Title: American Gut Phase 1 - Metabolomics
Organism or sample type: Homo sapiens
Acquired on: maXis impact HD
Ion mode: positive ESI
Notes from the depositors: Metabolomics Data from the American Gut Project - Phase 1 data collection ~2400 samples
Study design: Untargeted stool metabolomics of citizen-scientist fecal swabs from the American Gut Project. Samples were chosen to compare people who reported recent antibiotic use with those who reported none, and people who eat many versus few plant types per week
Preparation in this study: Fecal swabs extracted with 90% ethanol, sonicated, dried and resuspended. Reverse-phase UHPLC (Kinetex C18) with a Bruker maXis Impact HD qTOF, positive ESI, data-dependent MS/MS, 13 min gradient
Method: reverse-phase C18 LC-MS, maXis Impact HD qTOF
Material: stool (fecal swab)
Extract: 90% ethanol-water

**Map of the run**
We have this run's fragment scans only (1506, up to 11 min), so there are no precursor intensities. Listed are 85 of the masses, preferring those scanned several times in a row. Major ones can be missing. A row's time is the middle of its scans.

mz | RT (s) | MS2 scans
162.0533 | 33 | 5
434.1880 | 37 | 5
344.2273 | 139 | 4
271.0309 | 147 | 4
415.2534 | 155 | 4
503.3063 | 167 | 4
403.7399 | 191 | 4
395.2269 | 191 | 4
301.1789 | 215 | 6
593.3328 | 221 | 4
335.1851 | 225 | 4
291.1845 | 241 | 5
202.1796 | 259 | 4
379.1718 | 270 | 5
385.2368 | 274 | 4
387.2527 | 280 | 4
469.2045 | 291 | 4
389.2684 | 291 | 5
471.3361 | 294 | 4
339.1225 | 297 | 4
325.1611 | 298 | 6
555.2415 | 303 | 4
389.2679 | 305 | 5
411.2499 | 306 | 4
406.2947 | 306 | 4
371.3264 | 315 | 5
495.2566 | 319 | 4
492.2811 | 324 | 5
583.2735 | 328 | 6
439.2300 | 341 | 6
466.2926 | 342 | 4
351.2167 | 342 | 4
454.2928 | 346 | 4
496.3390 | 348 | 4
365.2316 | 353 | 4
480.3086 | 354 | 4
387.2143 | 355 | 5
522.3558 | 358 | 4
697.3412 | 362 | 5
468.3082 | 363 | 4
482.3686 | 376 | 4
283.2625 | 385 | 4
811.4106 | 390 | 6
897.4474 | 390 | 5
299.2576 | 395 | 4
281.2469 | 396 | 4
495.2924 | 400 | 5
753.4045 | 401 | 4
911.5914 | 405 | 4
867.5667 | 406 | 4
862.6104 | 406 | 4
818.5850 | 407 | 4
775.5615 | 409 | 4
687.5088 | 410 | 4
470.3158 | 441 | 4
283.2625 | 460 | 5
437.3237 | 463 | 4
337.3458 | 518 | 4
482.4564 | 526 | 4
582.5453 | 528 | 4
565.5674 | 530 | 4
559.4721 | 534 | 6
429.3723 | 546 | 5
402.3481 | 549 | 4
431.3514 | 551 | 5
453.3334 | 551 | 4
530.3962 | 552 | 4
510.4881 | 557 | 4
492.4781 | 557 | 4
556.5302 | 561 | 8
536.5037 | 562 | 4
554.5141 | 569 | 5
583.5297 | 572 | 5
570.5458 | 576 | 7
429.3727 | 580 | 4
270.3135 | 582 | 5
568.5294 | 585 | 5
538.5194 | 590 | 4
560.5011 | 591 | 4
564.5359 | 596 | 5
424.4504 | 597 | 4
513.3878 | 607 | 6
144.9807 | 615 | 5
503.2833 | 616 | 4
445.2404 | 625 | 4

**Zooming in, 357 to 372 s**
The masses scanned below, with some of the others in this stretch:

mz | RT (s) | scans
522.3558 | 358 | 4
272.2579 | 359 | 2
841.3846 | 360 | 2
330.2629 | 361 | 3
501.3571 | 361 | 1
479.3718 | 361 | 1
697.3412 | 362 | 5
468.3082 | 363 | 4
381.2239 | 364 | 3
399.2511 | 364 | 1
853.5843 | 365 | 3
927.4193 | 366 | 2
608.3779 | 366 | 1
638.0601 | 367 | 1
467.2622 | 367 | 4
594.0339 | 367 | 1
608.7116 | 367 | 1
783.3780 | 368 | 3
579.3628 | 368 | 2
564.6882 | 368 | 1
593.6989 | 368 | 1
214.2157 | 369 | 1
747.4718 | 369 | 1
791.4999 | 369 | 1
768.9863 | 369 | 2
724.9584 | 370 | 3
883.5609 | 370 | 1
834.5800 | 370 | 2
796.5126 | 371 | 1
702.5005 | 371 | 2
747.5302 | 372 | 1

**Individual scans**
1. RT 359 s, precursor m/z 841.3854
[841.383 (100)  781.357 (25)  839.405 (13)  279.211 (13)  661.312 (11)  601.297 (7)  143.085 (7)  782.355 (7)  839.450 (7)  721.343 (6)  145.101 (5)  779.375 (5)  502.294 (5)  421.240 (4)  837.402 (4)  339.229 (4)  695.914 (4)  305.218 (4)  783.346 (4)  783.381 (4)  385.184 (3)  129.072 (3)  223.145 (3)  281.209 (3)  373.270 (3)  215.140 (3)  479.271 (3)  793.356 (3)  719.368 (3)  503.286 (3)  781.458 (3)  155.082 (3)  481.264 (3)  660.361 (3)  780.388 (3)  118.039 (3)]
Tentative composition C39H62NaO18+. Another ion of the same compound would help confirm this. Estimated probability 0.61.
Peaks:
- m/z 841.383 C39H62NaO18+ precursor
- m/z 793.356 C38H58NaO16+ (CH4O2 lost)
- m/z 781.357 C37H58NaO16+ (C2H4O2 lost)
- m/z 780.388 C38H61NaO15+•
- m/z 779.375 C38H60NaO15+ (CH2O3 lost)
- m/z 721.343 C37H53O14+
- m/z 601.297 C31H46NaO10+
- m/z 503.286 C25H43O10+
- m/z 481.264 C22H41O11+
- m/z 279.211 C21H27+
- m/z 215.140 C13H20NaO+
- m/z 145.101 C11H13+
- m/z 143.085 C11H11+

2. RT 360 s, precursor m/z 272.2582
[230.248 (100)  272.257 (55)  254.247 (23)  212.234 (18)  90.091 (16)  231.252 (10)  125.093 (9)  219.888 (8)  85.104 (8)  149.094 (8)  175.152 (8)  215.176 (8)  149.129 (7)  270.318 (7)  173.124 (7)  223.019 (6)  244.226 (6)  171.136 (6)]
Ion formula C16H34NO2+; adduct and structure open. This scan alone may not settle the call. Estimated probability 0.93.
Ranked candidates for C16H33NO2 [M+H]+:
- N-dodecyl-N-(2-hydroxyethyl)acetamide, CCCCCCCCCCCCN(CCO)C(C)=O, p=0.11
- not listed, p=0.89
Peaks:
- m/z 272.257 C16H34NO2+ precursor
- m/z 254.247 C16H32NO+ (H2O lost)
- m/z 244.226 C14H30NO2+ (C2H4 lost)
- m/z 230.248 C14H32NO+ (C2H2O lost)
- m/z 171.136 C10H19O2+
- m/z 90.091 C4H12NO+

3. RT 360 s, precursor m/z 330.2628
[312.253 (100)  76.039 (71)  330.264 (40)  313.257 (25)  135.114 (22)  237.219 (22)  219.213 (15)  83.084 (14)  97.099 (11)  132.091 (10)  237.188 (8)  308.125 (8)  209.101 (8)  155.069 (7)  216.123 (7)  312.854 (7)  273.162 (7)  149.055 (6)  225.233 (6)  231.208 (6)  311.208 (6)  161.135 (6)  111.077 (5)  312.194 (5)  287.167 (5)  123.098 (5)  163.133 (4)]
Likely formula C18H35NO4 ([M+H]+, ion C18H36NO4+). This scan alone may not settle the call. Estimated probability 0.74.
Peaks:
- m/z 330.264 C18H36NO4+ precursor
- m/z 312.253 C18H34NO3+ (H2O lost)
- m/z 237.219 C16H29O+ (C2H7NO3 lost)
- m/z 216.123 C10H18NO4+
- m/z 155.069 C8H11O3+
- m/z 76.039 C2H6NO2+

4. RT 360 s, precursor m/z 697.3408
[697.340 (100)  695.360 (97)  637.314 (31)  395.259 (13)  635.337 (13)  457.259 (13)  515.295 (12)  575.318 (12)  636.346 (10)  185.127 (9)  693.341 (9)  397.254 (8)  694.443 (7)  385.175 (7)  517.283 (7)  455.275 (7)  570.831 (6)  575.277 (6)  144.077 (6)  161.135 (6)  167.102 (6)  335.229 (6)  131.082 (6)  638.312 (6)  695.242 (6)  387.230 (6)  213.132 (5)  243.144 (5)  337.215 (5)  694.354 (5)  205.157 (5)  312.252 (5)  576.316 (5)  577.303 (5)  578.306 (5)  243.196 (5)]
Tentative composition C33H54NaO14+. This scan alone may not settle the call.

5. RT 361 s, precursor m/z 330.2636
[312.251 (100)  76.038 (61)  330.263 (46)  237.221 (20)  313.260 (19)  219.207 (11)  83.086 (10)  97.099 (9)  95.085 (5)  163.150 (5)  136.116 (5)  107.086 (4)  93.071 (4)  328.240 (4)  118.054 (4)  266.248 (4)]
[M+H]+ of C18H35NO4; probably 3-hydroxyhexadecanoyl glycine, CCCCCCCCCCCCCC(O)CC(=O)NCC(=O)O or a near isomer. Estimated probability 0.78. Likely class: Carboxylic acids and derivatives.
Peaks:
- m/z 330.263 C18H36NO4+ precursor
- m/z 312.251 C18H34NO3+ (H2O lost)
- m/z 266.248 C17H32NO+ (CH2O2 + H2O lost)
- m/z 237.221 C16H29O+ (C2H7NO3 lost)
- m/z 95.085 C7H11+
- m/z 83.086 C6H11+
- m/z 76.038 C2H6NO2+

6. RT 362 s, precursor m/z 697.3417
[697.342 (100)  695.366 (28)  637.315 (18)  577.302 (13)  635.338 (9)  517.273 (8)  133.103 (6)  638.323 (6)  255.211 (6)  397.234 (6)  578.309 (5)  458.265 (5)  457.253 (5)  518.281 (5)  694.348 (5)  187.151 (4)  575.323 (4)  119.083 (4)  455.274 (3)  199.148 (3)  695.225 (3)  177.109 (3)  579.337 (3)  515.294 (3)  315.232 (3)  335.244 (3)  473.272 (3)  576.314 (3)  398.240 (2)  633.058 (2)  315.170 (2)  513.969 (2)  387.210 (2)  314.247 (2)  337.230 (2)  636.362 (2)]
Tentative composition C33H54NaO14+. This scan alone may not settle the call. Estimated probability 0.76.
Peaks:
- m/z 697.342 C33H54NaO14+ precursor
- m/z 638.323 C31H51NaO12+•
- m/z 637.315 C31H50NaO12+ (C2H4O2 lost)
- m/z 635.338 C32H52NaO11+ (CH2O3 lost)
- m/z 579.337 C28H51O12+
- m/z 578.309 C31H46O10+•
- m/z 575.323 C25H51O14+
- m/z 518.281 C27H43NaO8+•
- m/z 517.273 C27H42NaO8+
- m/z 515.294 C28H44NaO7+
- m/z 457.253 C25H38NaO6+
- m/z 455.274 C26H40NaO5+
- m/z 397.234 C23H34NaO4+
- m/z 315.232 C21H31O2+
- m/z 255.211 C19H27+
- m/z 199.148 C15H19+

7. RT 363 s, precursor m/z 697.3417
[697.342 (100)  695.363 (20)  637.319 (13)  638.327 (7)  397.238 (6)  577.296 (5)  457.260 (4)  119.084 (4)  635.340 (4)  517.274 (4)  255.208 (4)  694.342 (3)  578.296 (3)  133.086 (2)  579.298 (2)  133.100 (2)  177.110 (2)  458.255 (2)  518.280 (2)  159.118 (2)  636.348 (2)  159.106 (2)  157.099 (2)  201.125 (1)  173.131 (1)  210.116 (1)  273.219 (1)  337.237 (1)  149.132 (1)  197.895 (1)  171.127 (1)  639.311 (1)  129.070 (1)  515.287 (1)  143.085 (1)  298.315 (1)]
Tentative composition C33H54NaO14+. This scan alone may not settle the call. Estimated probability 0.76.
Peaks:
- m/z 697.342 C33H54NaO14+ precursor
- m/z 635.340 C32H52NaO11+ (CH2O3 lost)
- m/z 518.280 C27H43NaO8+•
- m/z 517.274 C27H42NaO8+
- m/z 457.260 C20H41O11+
- m/z 337.237 C20H33O4+
- m/z 201.125 C14H17O+
- m/z 173.131 C13H17+
- m/z 149.132 C11H17+
- m/z 143.085 C11H11+
- m/z 133.100 C10H13+
- m/z 133.086 C6H13O3+
- m/z 129.070 C10H9+
- m/z 119.084 C9H11+

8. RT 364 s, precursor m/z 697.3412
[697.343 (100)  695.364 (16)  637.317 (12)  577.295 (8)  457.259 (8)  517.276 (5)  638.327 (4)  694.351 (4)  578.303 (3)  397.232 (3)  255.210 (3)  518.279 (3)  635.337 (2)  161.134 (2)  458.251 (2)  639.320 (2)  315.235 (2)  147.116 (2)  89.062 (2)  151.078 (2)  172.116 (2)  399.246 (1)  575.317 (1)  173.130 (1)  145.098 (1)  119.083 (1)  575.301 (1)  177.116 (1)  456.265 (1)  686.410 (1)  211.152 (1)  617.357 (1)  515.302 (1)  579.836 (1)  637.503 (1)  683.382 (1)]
Precursor loses C2H4O2 to 637.317, C6H12O6 to 517.276. Small ions: 147.116 C11H15+. Formula: undetermined. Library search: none.

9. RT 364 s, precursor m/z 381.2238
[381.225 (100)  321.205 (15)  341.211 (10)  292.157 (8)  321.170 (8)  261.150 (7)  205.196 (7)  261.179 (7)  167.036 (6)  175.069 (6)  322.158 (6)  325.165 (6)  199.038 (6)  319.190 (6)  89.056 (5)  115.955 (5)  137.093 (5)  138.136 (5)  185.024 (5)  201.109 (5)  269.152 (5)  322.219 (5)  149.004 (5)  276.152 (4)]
Tentative composition C19H34NaO6+. This scan alone may not settle the call.

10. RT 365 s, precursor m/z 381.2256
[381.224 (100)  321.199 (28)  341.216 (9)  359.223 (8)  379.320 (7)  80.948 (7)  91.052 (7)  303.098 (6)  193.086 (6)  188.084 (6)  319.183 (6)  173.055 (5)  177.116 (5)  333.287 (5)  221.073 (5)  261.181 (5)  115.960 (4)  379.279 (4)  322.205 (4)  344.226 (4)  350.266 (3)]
Tentative composition C19H34NaO6+. This scan alone may not settle the call.

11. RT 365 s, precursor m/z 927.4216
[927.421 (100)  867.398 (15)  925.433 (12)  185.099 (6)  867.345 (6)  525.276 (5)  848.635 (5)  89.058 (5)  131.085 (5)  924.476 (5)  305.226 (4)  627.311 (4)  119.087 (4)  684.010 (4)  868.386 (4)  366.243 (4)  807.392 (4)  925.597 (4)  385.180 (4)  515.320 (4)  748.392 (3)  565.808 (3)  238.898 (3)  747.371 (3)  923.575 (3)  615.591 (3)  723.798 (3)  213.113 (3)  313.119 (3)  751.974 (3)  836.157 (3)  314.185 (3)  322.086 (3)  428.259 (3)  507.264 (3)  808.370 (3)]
Tentative composition C43H68NaO20+. This scan alone may not settle the call.

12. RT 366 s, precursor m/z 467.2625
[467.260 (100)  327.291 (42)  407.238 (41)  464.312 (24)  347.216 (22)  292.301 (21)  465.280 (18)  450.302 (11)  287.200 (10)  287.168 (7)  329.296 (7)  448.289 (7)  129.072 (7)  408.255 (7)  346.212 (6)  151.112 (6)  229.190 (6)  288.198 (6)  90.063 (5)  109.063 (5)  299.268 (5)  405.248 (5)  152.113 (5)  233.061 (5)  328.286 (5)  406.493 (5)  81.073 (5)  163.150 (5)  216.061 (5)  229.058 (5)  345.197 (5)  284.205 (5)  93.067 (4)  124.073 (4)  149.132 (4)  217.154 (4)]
Tentative composition C23H40NaO8+. This scan alone may not settle the call.

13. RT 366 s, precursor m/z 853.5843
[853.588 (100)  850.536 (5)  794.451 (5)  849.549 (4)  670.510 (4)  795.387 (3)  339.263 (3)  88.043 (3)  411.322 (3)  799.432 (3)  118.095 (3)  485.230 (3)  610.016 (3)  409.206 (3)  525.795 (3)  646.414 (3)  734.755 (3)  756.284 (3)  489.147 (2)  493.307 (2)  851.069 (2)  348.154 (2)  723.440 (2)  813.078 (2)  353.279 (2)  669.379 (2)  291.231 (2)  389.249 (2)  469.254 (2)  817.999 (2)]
Tentative composition C42H86NaO15+. Another ion of the same compound would help confirm this.

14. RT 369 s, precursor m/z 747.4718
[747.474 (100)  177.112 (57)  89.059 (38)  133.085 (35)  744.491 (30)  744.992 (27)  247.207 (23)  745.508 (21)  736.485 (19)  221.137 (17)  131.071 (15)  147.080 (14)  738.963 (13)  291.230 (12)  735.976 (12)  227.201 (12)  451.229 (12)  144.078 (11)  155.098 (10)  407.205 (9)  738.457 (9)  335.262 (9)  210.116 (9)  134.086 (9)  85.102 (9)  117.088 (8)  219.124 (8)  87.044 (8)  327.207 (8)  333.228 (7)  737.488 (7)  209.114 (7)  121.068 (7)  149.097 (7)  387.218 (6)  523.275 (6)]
Small ions: 133.085 C6H13O3+, 89.059 C4H9O2+, 87.044 C4H7O2+, 85.102 C6H13+. Formula: undetermined. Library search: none.

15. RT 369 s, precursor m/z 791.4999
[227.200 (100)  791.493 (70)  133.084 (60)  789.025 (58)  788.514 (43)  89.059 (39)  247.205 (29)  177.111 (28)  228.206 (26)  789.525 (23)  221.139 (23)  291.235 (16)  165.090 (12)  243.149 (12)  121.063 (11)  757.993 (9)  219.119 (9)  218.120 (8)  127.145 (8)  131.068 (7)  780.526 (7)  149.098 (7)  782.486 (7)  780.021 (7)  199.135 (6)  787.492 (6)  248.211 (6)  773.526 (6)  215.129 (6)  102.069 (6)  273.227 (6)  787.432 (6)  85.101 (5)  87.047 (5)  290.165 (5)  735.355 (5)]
Small ions: 89.059 C4H9O2+, 85.101 C6H13+. Formula: undetermined. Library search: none.

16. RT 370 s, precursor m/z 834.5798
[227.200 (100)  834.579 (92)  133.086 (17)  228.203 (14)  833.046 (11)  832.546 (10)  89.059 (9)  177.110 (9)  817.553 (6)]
[M+NH4]+ of C40H80O16; probably CCCCCCCCCCCC(=O)OCCOCCOCCOCCOCCOCCOCCOCCOCCOCCOCCOCCOCCOCCO or a near isomer. Estimated probability 0.74.
Peaks:
- m/z 834.579 C40H84NO16+ precursor
- m/z 227.200 C14H27O2+
- m/z 133.086 C6H13O3+
- m/z 89.059 C4H9O2+

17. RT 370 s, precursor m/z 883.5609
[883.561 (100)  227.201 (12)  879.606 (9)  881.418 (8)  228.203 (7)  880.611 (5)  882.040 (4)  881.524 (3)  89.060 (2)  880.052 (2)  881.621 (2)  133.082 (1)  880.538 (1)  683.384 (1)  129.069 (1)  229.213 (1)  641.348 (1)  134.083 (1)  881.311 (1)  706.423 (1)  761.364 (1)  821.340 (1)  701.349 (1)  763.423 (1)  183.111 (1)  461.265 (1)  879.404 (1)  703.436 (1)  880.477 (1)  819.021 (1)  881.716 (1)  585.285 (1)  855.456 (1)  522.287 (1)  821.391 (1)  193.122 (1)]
Tentative composition C42H84NaO17+. Another ion of the same compound would help confirm this.

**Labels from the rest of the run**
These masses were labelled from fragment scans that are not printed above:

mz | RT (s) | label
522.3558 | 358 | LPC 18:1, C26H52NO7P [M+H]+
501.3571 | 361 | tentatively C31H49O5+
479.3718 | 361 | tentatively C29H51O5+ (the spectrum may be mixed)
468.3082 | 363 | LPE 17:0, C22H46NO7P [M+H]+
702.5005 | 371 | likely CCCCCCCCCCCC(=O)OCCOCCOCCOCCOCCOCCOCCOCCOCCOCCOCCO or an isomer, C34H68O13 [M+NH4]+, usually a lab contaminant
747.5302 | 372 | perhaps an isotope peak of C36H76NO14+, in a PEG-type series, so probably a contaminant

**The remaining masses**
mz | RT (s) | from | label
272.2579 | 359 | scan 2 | probably C16H34NO2+
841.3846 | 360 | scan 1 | tentatively C39H62NaO18+
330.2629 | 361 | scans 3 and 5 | likely 3-hydroxyhexadecanoyl glycine or an isomer, C18H35NO4 [M+H]+
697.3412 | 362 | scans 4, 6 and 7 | tentatively C33H54NaO14+
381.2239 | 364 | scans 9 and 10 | tentatively C19H34NaO6+
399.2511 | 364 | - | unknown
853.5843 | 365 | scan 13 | tentatively C42H86NaO15+
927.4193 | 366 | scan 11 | tentatively C43H68NaO20+
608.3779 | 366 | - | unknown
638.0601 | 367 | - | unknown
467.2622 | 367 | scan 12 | tentatively C23H40NaO8+
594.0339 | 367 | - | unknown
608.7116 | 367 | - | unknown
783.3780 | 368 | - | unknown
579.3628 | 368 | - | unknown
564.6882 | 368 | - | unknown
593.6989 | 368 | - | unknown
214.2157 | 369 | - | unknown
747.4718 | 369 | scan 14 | unknown
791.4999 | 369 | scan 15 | unknown
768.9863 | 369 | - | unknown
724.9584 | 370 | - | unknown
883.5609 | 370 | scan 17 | tentatively C42H84NaO17+
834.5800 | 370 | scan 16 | likely CCCCCCCCCCCC(=O)OCCOCCOCCOCCOCCOCCOCCOCCOCCOCCOCCOCCOCCOCCO or an isomer, C40H80O16 [M+NH4]+, usually a lab contaminant
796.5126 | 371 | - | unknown